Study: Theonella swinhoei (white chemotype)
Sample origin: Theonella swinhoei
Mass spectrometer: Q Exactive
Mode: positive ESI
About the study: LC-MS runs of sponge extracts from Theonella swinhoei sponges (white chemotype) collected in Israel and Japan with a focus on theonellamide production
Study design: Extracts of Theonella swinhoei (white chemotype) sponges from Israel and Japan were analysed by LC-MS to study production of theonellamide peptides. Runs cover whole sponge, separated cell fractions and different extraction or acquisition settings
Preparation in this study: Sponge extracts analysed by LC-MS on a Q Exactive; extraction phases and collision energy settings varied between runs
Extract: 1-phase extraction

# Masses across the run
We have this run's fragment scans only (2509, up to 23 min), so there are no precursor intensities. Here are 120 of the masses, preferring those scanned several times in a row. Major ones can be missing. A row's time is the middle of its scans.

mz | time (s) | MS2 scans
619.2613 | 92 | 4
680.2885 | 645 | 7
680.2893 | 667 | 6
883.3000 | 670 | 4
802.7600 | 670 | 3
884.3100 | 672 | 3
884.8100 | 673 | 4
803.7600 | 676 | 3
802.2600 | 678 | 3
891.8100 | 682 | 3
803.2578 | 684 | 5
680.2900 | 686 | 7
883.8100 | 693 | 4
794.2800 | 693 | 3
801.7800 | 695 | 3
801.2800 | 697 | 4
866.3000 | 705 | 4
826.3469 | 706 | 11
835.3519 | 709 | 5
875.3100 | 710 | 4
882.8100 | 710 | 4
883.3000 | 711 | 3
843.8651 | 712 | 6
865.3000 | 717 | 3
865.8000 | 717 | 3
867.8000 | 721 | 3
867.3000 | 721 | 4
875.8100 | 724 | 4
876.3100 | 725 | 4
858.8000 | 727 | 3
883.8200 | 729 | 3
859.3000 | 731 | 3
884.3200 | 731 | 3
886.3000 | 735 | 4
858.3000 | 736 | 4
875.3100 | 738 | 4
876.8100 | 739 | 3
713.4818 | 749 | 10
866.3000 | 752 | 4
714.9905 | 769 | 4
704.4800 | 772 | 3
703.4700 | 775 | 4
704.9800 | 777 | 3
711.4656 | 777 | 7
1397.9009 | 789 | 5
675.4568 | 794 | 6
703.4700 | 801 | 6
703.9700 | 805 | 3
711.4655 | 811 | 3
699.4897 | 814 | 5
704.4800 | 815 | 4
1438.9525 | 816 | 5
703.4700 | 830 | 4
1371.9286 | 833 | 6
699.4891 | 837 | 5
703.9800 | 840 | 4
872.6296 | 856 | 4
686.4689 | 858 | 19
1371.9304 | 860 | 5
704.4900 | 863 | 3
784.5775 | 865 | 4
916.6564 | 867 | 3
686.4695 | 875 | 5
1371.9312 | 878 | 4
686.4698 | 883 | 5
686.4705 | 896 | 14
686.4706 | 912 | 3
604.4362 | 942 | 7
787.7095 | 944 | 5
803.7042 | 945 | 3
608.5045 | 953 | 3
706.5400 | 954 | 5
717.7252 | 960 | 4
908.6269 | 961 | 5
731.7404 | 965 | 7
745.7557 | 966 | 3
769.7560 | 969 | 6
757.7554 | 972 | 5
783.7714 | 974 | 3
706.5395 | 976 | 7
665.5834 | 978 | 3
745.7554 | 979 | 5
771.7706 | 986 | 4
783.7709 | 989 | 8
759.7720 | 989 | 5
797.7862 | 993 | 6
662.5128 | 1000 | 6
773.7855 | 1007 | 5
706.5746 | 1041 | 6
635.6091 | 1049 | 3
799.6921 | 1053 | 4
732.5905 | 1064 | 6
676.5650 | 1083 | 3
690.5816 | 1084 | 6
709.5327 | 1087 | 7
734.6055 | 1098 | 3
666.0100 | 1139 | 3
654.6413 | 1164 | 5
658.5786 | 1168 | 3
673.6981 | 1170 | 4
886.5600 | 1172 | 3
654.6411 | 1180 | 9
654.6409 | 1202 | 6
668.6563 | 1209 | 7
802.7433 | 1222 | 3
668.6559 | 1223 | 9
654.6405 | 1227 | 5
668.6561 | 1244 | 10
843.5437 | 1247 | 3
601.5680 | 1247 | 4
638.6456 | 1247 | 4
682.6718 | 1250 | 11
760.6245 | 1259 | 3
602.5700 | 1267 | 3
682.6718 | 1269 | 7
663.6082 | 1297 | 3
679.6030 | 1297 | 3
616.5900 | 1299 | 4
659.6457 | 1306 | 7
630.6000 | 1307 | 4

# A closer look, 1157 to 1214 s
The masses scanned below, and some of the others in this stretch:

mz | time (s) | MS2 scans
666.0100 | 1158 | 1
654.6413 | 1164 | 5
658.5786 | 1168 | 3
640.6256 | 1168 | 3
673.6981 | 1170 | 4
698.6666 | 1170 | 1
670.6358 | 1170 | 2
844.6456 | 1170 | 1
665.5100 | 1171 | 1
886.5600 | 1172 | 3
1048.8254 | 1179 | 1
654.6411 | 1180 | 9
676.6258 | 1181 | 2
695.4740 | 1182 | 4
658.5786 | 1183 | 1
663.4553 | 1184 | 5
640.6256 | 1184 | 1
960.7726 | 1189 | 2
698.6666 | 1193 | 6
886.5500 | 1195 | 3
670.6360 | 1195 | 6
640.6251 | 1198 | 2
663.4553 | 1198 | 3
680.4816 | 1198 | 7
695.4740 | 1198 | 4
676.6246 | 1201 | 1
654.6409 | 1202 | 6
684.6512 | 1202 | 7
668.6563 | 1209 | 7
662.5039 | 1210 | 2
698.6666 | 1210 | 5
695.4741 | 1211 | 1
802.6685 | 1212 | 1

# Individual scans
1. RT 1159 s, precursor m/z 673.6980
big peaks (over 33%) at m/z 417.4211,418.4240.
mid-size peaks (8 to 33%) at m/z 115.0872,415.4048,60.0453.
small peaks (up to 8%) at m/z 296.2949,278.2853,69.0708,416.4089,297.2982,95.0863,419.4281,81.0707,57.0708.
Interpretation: Low-mass fragments fit 115.0872 C5H11N2O+, 60.0453 C2H6NO+. No confident formula. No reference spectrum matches.

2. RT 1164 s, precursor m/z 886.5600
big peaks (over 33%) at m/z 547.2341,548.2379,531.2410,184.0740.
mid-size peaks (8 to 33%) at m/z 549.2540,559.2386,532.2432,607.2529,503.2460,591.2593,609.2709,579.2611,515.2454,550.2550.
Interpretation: No confident formula. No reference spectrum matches.

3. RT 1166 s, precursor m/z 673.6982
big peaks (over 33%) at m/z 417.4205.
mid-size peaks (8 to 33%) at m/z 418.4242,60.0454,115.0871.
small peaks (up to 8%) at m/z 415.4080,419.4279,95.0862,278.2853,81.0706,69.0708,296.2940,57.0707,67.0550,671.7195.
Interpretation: Low-mass fragments fit 115.0871 C5H11N2O+, 95.0862 C7H11+. No confident formula. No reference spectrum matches.

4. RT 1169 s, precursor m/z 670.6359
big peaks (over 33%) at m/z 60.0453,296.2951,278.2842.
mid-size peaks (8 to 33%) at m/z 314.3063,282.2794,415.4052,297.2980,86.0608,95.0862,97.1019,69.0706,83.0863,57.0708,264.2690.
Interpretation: Likely the lipid Cer 41:0;O4 (C41H83NO5, [M+H]+).
Peak formulas, by exact mass:
m/z 57.0708 C4H9+
m/z 60.0453 C2H6NO+
m/z 69.0706 C5H9+
m/z 83.0863 C6H11+
m/z 86.0608 C4H8NO+
m/z 95.0862 C7H11+
m/z 97.1019 C7H13+
m/z 264.2690 C18H34N+
m/z 278.2842 C19H36N+
m/z 282.2794 C18H36NO+
m/z 296.2951 C19H38NO+
m/z 314.3063 C19H40NO2+

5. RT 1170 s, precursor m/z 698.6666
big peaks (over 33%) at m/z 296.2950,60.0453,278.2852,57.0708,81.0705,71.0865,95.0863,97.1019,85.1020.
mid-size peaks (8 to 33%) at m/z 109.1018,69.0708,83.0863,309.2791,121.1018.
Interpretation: Likely the lipid Cer 43:0;O4 (C43H87NO5, [M+H]+).
Peak formulas, by exact mass:
m/z 57.0708 C4H9+
m/z 60.0453 C2H6NO+
m/z 69.0708 C5H9+
m/z 71.0865 C5H11+
m/z 81.0705 C6H9+
m/z 83.0863 C6H11+
m/z 85.1020 C6H13+
m/z 95.0863 C7H11+
m/z 97.1019 C7H13+
m/z 109.1018 C8H13+
m/z 278.2852 C19H36N+
m/z 296.2950 C19H38NO+
m/z 309.2791 C20H37O2+

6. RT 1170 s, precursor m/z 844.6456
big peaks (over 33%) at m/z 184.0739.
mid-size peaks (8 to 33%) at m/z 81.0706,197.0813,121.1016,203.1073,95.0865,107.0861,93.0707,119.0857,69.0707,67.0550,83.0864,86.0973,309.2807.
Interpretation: Low-mass fragments fit 119.0857 C9H11+, 107.0861 C8H11+, 95.0865 C7H11+, 93.0707 C7H9+, 86.0973 C5H12N+, 83.0864 C6H11+, 81.0706 C6H9+, 69.0707 C5H9+, 67.0550 C5H7+. No confident formula. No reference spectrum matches.

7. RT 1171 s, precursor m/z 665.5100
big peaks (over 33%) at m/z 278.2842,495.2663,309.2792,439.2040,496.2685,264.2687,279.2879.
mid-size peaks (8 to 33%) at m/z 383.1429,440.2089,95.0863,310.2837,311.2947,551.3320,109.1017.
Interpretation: Low-mass fragments fit 109.1017 C8H13+, 95.0863 C7H11+. No confident formula. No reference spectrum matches.

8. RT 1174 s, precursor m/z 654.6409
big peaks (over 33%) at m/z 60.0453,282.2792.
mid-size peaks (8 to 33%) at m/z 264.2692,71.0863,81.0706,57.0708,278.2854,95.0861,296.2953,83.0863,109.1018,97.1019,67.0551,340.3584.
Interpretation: Likely the lipid Cer 41:0;O3 (C41H83NO4, [M+H]+).
Peak formulas, by exact mass:
m/z 57.0708 C4H9+
m/z 60.0453 C2H6NO+
m/z 67.0551 C5H7+
m/z 71.0863 C5H11+
m/z 81.0706 C6H9+
m/z 83.0863 C6H11+
m/z 95.0861 C7H11+
m/z 97.1019 C7H13+
m/z 109.1018 C8H13+
m/z 264.2692 C18H34N+
m/z 278.2854 C19H36N+
m/z 282.2792 C18H36NO+
m/z 296.2953 C19H38NO+
m/z 340.3584 C22H46NO+

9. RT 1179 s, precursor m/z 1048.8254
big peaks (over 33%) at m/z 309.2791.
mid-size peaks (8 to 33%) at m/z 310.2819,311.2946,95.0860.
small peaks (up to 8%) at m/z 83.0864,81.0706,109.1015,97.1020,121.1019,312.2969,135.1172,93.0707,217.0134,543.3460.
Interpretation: Likely formula C58H110O14 ([M+NH4]+, ion C58H114NO14+).
Structure candidates for C58H110O14 [M+NH4]+, most likely first:
CCCCCCCCC=CCCCCCCCC(=O)OCCOCCOCCOCCOCCOCCOCCOCCOCCOCCOCCOC(=O)CCCCCCCC=CCCCCCCCC (in silico): 20%
something else: 80%
Peak formulas, by exact mass:
m/z 81.0706 C6H9+
m/z 83.0864 C6H11+
m/z 95.0860 C7H11+
m/z 97.1020 C7H13+
m/z 109.1015 C8H13+
m/z 309.2791 C20H37O2+
m/z 311.2946 C20H39O2+

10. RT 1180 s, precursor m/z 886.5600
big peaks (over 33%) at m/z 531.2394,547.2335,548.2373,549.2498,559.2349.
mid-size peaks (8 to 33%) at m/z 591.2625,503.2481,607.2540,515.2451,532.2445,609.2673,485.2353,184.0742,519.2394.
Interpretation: No confident formula. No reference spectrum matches.

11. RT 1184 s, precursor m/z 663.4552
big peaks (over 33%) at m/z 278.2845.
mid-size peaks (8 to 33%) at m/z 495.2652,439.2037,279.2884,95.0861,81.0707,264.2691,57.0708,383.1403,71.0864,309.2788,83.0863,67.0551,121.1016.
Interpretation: Low-mass fragments fit 95.0861 C7H11+, 83.0863 C6H11+, 81.0707 C6H9+, 71.0864 C5H11+, 67.0551 C5H7+, 57.0708 C4H9+. No confident formula. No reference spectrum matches.

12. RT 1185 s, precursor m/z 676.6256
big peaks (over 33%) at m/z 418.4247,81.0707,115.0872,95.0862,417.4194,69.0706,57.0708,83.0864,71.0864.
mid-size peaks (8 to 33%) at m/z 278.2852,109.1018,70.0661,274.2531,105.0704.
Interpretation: Low-mass fragments fit 115.0872 C5H11N2O+, 109.1018 C8H13+, 105.0704 C8H9+, 95.0862 C7H11+, 83.0864 C6H11+, 81.0707 C6H9+, 71.0864 C5H11+, 70.0661 C4H8N+, 69.0706 C5H9+, 57.0708 C4H9+. Often a marker: 70.0661 (proline immonium); isomers are possible. No confident formula. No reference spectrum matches.

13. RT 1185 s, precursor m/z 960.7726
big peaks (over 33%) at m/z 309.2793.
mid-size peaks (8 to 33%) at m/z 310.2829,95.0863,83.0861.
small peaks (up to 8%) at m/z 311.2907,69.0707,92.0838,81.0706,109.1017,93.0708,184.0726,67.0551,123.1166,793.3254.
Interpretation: Low-mass fragments fit 95.0863 C7H11+, 83.0861 C6H11+, 69.0707 C5H9+. No confident formula. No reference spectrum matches.

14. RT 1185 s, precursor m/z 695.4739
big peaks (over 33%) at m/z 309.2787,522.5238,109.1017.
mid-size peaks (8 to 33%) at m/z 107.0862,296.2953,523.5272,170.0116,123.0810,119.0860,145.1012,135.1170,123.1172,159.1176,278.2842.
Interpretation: Low-mass fragments fit 159.1176 C12H15+, 145.1012 C11H13+, 123.1172 C9H15+, 123.0810 C8H11O+, 119.0860 C9H11+, 109.1017 C8H13+, 107.0862 C8H11+. No confident formula. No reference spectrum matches.

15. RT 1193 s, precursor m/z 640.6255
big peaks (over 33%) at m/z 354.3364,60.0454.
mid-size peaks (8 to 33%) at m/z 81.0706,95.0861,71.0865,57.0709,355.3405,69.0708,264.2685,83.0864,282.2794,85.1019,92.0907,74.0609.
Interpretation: Low-mass fragments fit 95.0861 C7H11+, 85.1019 C6H13+, 83.0864 C6H11+, 81.0706 C6H9+, 74.0609 C3H8NO+, 71.0865 C5H11+, 69.0708 C5H9+. No confident formula. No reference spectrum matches.

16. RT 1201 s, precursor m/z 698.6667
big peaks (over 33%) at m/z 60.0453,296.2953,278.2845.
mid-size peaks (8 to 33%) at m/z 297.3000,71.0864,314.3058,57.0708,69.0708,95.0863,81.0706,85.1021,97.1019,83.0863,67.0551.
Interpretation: Likely the lipid Cer 43:0;O4 (C43H87NO5, [M+H]+).
Peak formulas, by exact mass:
m/z 57.0708 C4H9+
m/z 60.0453 C2H6NO+
m/z 67.0551 C5H7+
m/z 69.0708 C5H9+
m/z 71.0864 C5H11+
m/z 81.0706 C6H9+
m/z 83.0863 C6H11+
m/z 85.1021 C6H13+
m/z 95.0863 C7H11+
m/z 97.1019 C7H13+
m/z 278.2845 C19H36N+
m/z 296.2953 C19H38NO+
m/z 314.3058 C19H40NO2+

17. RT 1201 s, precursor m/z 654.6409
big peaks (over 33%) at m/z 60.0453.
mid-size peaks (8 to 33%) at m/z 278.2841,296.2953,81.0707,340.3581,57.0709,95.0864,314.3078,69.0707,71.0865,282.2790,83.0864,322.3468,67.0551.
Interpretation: Likely the lipid Cer 41:0;O3 (C41H83NO4, [M+H]+).
Peak formulas, by exact mass:
m/z 57.0709 C4H9+
m/z 60.0453 C2H6NO+
m/z 67.0551 C5H7+
m/z 69.0707 C5H9+
m/z 71.0865 C5H11+
m/z 81.0707 C6H9+
m/z 83.0864 C6H11+
m/z 95.0864 C7H11+
m/z 278.2841 C19H36N+
m/z 282.2790 C18H36NO+
m/z 296.2953 C19H38NO+
m/z 314.3078 C19H40NO2+
m/z 322.3468 C22H44N+
m/z 340.3581 C22H46NO+

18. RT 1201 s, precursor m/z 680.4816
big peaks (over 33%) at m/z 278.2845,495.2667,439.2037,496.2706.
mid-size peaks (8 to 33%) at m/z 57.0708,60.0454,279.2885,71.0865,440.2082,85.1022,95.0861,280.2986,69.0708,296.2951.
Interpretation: Low-mass fragments fit 95.0861 C7H11+, 85.1022 C6H13+, 71.0865 C5H11+, 69.0708 C5H9+. Ranked ion formulas (unconfirmed): C42H67NO4P+, score 0.10. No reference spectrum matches.

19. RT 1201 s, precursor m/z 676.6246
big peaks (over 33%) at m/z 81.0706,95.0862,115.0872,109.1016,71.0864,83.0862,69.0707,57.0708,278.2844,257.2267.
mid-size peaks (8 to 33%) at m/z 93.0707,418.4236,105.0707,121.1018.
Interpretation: Comes out with scan 17, and together they fit one molecule, C41H83NO4, as [M+H]+ there and [M+Na]+ here. Likely the lipid Cer 41:0;O3 (C41H83NO4, [M+Na]+). This ion alone may not settle the call.
Peak formulas, by exact mass:
m/z 57.0708 C4H9+
m/z 69.0707 C5H9+
m/z 71.0864 C5H11+
m/z 81.0706 C6H9+
m/z 83.0862 C6H11+
m/z 93.0707 C7H9+
m/z 95.0862 C7H11+
m/z 105.0707 C8H9+
m/z 109.1016 C8H13+
m/z 257.2267 C19H29+
m/z 278.2844 C19H36N+

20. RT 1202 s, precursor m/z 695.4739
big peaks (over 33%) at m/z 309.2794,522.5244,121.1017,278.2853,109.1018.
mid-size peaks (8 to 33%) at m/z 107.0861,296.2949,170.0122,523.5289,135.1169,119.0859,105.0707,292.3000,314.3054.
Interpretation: Low-mass fragments fit 119.0859 C9H11+, 109.1018 C8H13+, 107.0861 C8H11+, 105.0707 C8H9+. Ranked ion formulas (unconfirmed): C38H68N2O7P+, score 0.10. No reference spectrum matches.

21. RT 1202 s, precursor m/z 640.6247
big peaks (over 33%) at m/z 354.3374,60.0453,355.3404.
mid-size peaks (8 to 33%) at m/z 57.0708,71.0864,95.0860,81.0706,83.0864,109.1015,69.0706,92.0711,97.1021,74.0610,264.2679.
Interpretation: Low-mass fragments fit 109.1015 C8H13+, 97.1021 C7H13+, 95.0860 C7H11+, 92.0711 C3H10NO2+, 83.0864 C6H11+, 81.0706 C6H9+, 74.0610 C3H8NO+, 71.0864 C5H11+, 69.0706 C5H9+, 60.0453 C2H6NO+, 57.0708 C4H9+. No confident formula. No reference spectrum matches.

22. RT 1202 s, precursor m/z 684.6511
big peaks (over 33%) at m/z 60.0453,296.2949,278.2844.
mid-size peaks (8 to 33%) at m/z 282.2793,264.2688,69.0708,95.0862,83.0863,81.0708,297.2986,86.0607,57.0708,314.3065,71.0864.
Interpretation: Tentatively the lipid Cer 42:0;O4 (C42H85NO5, [M+H]+).
Peak formulas, by exact mass:
m/z 57.0708 C4H9+
m/z 60.0453 C2H6NO+
m/z 69.0708 C5H9+
m/z 71.0864 C5H11+
m/z 81.0708 C6H9+
m/z 83.0863 C6H11+
m/z 86.0607 C4H8NO+
m/z 95.0862 C7H11+
m/z 264.2688 C18H34N+
m/z 278.2844 C19H36N+
m/z 282.2793 C18H36NO+
m/z 296.2949 C19H38NO+
m/z 314.3065 C19H40NO2+

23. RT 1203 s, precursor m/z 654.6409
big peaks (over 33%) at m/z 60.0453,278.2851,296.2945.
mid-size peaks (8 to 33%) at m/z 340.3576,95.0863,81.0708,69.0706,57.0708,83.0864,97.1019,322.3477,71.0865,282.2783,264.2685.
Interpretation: Likely the lipid Cer 41:0;O3 (C41H83NO4, [M+H]+).
Peak formulas, by exact mass:
m/z 57.0708 C4H9+
m/z 60.0453 C2H6NO+
m/z 69.0706 C5H9+
m/z 71.0865 C5H11+
m/z 81.0708 C6H9+
m/z 83.0864 C6H11+
m/z 95.0863 C7H11+
m/z 97.1019 C7H13+
m/z 264.2685 C18H34N+
m/z 278.2851 C19H36N+
m/z 322.3477 C22H44N+
m/z 340.3576 C22H46NO+

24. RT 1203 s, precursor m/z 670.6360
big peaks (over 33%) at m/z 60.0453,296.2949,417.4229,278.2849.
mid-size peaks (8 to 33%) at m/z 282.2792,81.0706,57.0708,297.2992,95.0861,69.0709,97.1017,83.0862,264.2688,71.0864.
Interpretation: Likely the lipid Cer 41:0;O4 (C41H83NO5, [M+H]+).
Peak formulas, by exact mass:
m/z 57.0708 C4H9+
m/z 60.0453 C2H6NO+
m/z 69.0709 C5H9+
m/z 71.0864 C5H11+
m/z 81.0706 C6H9+
m/z 83.0862 C6H11+
m/z 95.0861 C7H11+
m/z 97.1017 C7H13+
m/z 264.2688 C18H34N+
m/z 278.2849 C19H36N+
m/z 282.2792 C18H36NO+
m/z 296.2949 C19H38NO+

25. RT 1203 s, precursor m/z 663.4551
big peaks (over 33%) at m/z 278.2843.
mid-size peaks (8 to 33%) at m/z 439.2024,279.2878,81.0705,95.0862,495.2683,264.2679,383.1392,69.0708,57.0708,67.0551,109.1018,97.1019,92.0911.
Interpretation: Ion formula probably C42H64O4P+. The call may need more than this one scan. Some main peaks are unassigned, so the spectrum may be mixed.

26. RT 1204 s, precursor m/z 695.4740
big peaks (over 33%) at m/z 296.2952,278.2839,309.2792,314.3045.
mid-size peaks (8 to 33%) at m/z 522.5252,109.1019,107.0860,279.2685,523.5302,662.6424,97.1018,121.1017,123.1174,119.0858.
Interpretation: Low-mass fragments fit 123.1174 C9H15+, 119.0858 C9H11+, 109.1019 C8H13+, 107.0860 C8H11+, 97.1018 C7H13+. No confident formula. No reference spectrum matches.

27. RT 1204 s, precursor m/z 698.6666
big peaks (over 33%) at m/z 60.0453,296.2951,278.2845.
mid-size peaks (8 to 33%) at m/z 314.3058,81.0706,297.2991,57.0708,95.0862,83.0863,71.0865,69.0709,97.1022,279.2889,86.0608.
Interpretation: Likely the lipid Cer 43:0;O4 (C43H87NO5, [M+H]+).
Peak formulas, by exact mass:
m/z 57.0708 C4H9+
m/z 60.0453 C2H6NO+
m/z 69.0709 C5H9+
m/z 71.0865 C5H11+
m/z 81.0706 C6H9+
m/z 83.0863 C6H11+
m/z 86.0608 C4H8NO+
m/z 95.0862 C7H11+
m/z 97.1022 C7H13+
m/z 278.2845 C19H36N+
m/z 296.2951 C19H38NO+
m/z 314.3058 C19H40NO2+

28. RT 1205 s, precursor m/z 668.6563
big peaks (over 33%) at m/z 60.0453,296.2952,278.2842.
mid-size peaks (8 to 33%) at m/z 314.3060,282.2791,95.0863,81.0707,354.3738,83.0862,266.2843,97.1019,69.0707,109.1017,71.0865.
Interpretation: Likely formula C42H85NO4 ([M+H]+, ion C42H86NO4+).
Peak formulas, by exact mass:
m/z 60.0453 C2H6NO+
m/z 69.0707 C5H9+
m/z 71.0865 C5H11+
m/z 81.0707 C6H9+
m/z 83.0862 C6H11+
m/z 95.0863 C7H11+
m/z 97.1019 C7H13+
m/z 109.1017 C8H13+
m/z 266.2843 C18H36N+
m/z 278.2842 C19H36N+
m/z 282.2791 C18H36NO+
m/z 296.2952 C19H38NO+
m/z 314.3060 C19H40NO2+
m/z 354.3738 C23H48NO+

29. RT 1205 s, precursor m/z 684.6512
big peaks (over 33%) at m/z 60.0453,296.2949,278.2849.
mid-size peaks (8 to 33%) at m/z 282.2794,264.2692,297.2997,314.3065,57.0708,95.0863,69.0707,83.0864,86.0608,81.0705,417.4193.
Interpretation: Tentatively the lipid Cer 42:0;O4 (C42H85NO5, [M+H]+).
Peak formulas, by exact mass:
m/z 57.0708 C4H9+
m/z 60.0453 C2H6NO+
m/z 69.0707 C5H9+
m/z 81.0705 C6H9+
m/z 83.0864 C6H11+
m/z 86.0608 C4H8NO+
m/z 95.0863 C7H11+
m/z 264.2692 C18H34N+
m/z 278.2849 C19H36N+
m/z 282.2794 C18H36NO+
m/z 296.2949 C19H38NO+
m/z 314.3065 C19H40NO2+

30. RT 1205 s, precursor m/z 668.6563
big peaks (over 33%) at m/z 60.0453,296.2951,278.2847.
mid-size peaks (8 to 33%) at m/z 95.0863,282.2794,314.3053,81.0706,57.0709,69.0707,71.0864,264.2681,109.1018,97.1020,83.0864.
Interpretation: Likely formula C42H85NO4 ([M+H]+, ion C42H86NO4+).
Peak formulas, by exact mass:
m/z 57.0709 C4H9+
m/z 60.0453 C2H6NO+
m/z 69.0707 C5H9+
m/z 71.0864 C5H11+
m/z 81.0706 C6H9+
m/z 83.0864 C6H11+
m/z 95.0863 C7H11+
m/z 97.1020 C7H13+
m/z 109.1018 C8H13+
m/z 278.2847 C19H36N+
m/z 282.2794 C18H36NO+
m/z 296.2951 C19H38NO+
m/z 314.3053 C19H40NO2+

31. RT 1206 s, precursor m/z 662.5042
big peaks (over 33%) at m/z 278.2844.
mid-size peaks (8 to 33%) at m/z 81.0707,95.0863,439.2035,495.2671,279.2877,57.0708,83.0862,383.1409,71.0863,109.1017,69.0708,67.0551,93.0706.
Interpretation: Low-mass fragments fit 109.1017 C8H13+, 95.0863 C7H11+, 93.0706 C7H9+, 83.0862 C6H11+, 81.0707 C6H9+, 71.0863 C5H11+, 69.0708 C5H9+, 67.0551 C5H7+, 57.0708 C4H9+. Ranked ion formulas (unconfirmed): C45H64N3O+, score 0.11. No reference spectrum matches.

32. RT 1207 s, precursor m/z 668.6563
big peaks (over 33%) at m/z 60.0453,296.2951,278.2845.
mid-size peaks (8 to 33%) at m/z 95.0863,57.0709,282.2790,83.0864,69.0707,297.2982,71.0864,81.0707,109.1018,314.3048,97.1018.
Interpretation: Likely formula C42H85NO4 ([M+H]+, ion C42H86NO4+).
Peak formulas, by exact mass:
m/z 57.0709 C4H9+
m/z 60.0453 C2H6NO+
m/z 69.0707 C5H9+
m/z 71.0864 C5H11+
m/z 81.0707 C6H9+
m/z 83.0864 C6H11+
m/z 95.0863 C7H11+
m/z 97.1018 C7H13+
m/z 109.1018 C8H13+
m/z 278.2845 C19H36N+
m/z 296.2951 C19H38NO+

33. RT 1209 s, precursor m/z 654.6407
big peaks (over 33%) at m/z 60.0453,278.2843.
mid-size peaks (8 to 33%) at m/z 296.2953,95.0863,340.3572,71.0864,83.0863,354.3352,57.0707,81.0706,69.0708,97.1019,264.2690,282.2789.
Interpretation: Likely the lipid Cer 41:0;O3 (C41H83NO4, [M+H]+).
Peak formulas, by exact mass:
m/z 57.0707 C4H9+
m/z 60.0453 C2H6NO+
m/z 69.0708 C5H9+
m/z 71.0864 C5H11+
m/z 81.0706 C6H9+
m/z 83.0863 C6H11+
m/z 95.0863 C7H11+
m/z 97.1019 C7H13+
m/z 264.2690 C18H34N+
m/z 278.2843 C19H36N+
m/z 296.2953 C19H38NO+

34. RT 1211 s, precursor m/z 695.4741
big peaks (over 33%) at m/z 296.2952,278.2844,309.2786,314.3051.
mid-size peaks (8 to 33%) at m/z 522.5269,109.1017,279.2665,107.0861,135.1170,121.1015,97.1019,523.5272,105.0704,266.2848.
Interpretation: Ion formula probably C39H67O10+. This ion alone may not settle the call. Some main peaks are unassigned, so the spectrum may be mixed.

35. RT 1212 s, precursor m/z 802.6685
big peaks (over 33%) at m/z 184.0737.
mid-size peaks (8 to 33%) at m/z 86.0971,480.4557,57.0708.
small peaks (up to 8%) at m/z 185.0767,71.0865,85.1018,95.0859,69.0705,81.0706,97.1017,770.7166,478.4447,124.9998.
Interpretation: ether phosphatidylcholine; PC O-38:1; C46H92NO7P; [M+H]+.
Peak formulas, by exact mass:
m/z 57.0708 C4H9+
m/z 71.0865 C5H11+
m/z 85.1018 C6H13+
m/z 86.0971 C5H12N+
m/z 184.0737 C5H15NO4P+

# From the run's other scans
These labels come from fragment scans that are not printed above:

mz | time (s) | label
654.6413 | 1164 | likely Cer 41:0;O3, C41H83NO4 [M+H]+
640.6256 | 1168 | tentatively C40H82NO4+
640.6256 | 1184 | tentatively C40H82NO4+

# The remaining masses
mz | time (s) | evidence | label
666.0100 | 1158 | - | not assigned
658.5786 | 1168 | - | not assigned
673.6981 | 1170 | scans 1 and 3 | not assigned
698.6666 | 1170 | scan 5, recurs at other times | likely Cer 43:0;O4, C43H87NO5 [M+H]+ (perhaps background, or a peak's tail)
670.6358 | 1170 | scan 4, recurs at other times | likely Cer 41:0;O4, C41H83NO5 [M+H]+ (perhaps background, or a peak's tail)
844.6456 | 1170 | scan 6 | not assigned
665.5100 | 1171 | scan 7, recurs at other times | not assigned (perhaps background, or a peak's tail)
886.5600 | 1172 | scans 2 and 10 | not assigned
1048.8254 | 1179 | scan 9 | probably C58H110O14 [M+NH4]+
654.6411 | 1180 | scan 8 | likely Cer 41:0;O3, C41H83NO4 [M+H]+
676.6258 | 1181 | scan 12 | not assigned
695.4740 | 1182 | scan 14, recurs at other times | not assigned (perhaps background, or a peak's tail)
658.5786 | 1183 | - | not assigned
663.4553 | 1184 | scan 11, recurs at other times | not assigned (perhaps background, or a peak's tail)
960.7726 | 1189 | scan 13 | not assigned
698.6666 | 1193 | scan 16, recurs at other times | likely Cer 43:0;O4, C43H87NO5 [M+H]+ (perhaps background, or a peak's tail)
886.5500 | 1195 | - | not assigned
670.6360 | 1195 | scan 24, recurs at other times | likely Cer 41:0;O4, C41H83NO5 [M+H]+ (perhaps background, or a peak's tail)
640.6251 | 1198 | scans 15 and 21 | not assigned
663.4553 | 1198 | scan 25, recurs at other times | tentatively C42H64O4P+ (the spectrum may be mixed) (perhaps background, or a peak's tail)
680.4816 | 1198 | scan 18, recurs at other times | not assigned (perhaps background, or a peak's tail)
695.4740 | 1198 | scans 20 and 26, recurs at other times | not assigned (perhaps background, or a peak's tail)
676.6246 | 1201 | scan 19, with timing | probably [M+Na]+ of the molecule that gives 654.6409 (likely Cer 41:0;O3)
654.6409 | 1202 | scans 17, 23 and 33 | likely Cer 41:0;O3, C41H83NO4 [M+H]+
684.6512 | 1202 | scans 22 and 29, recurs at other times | tentatively Cer 42:0;O4, C42H85NO5 [M+H]+ (perhaps background, or a peak's tail)
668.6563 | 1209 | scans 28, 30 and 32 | probably C42H85NO4 [M+H]+
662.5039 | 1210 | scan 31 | not assigned
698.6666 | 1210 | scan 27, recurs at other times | likely Cer 43:0;O4, C43H87NO5 [M+H]+ (perhaps background, or a peak's tail)
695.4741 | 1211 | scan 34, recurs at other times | tentatively C39H67O10+ (the spectrum may be mixed) (perhaps background, or a peak's tail)
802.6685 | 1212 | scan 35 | PC O-38:1, C46H92NO7P [M+H]+

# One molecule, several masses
- At 1202 s, 2 masses probably come from one molecule, likely Cer 41:0;O3 (C41H83NO4): 654.6409 [M+H]+ and 676.6246 [M+Na]+.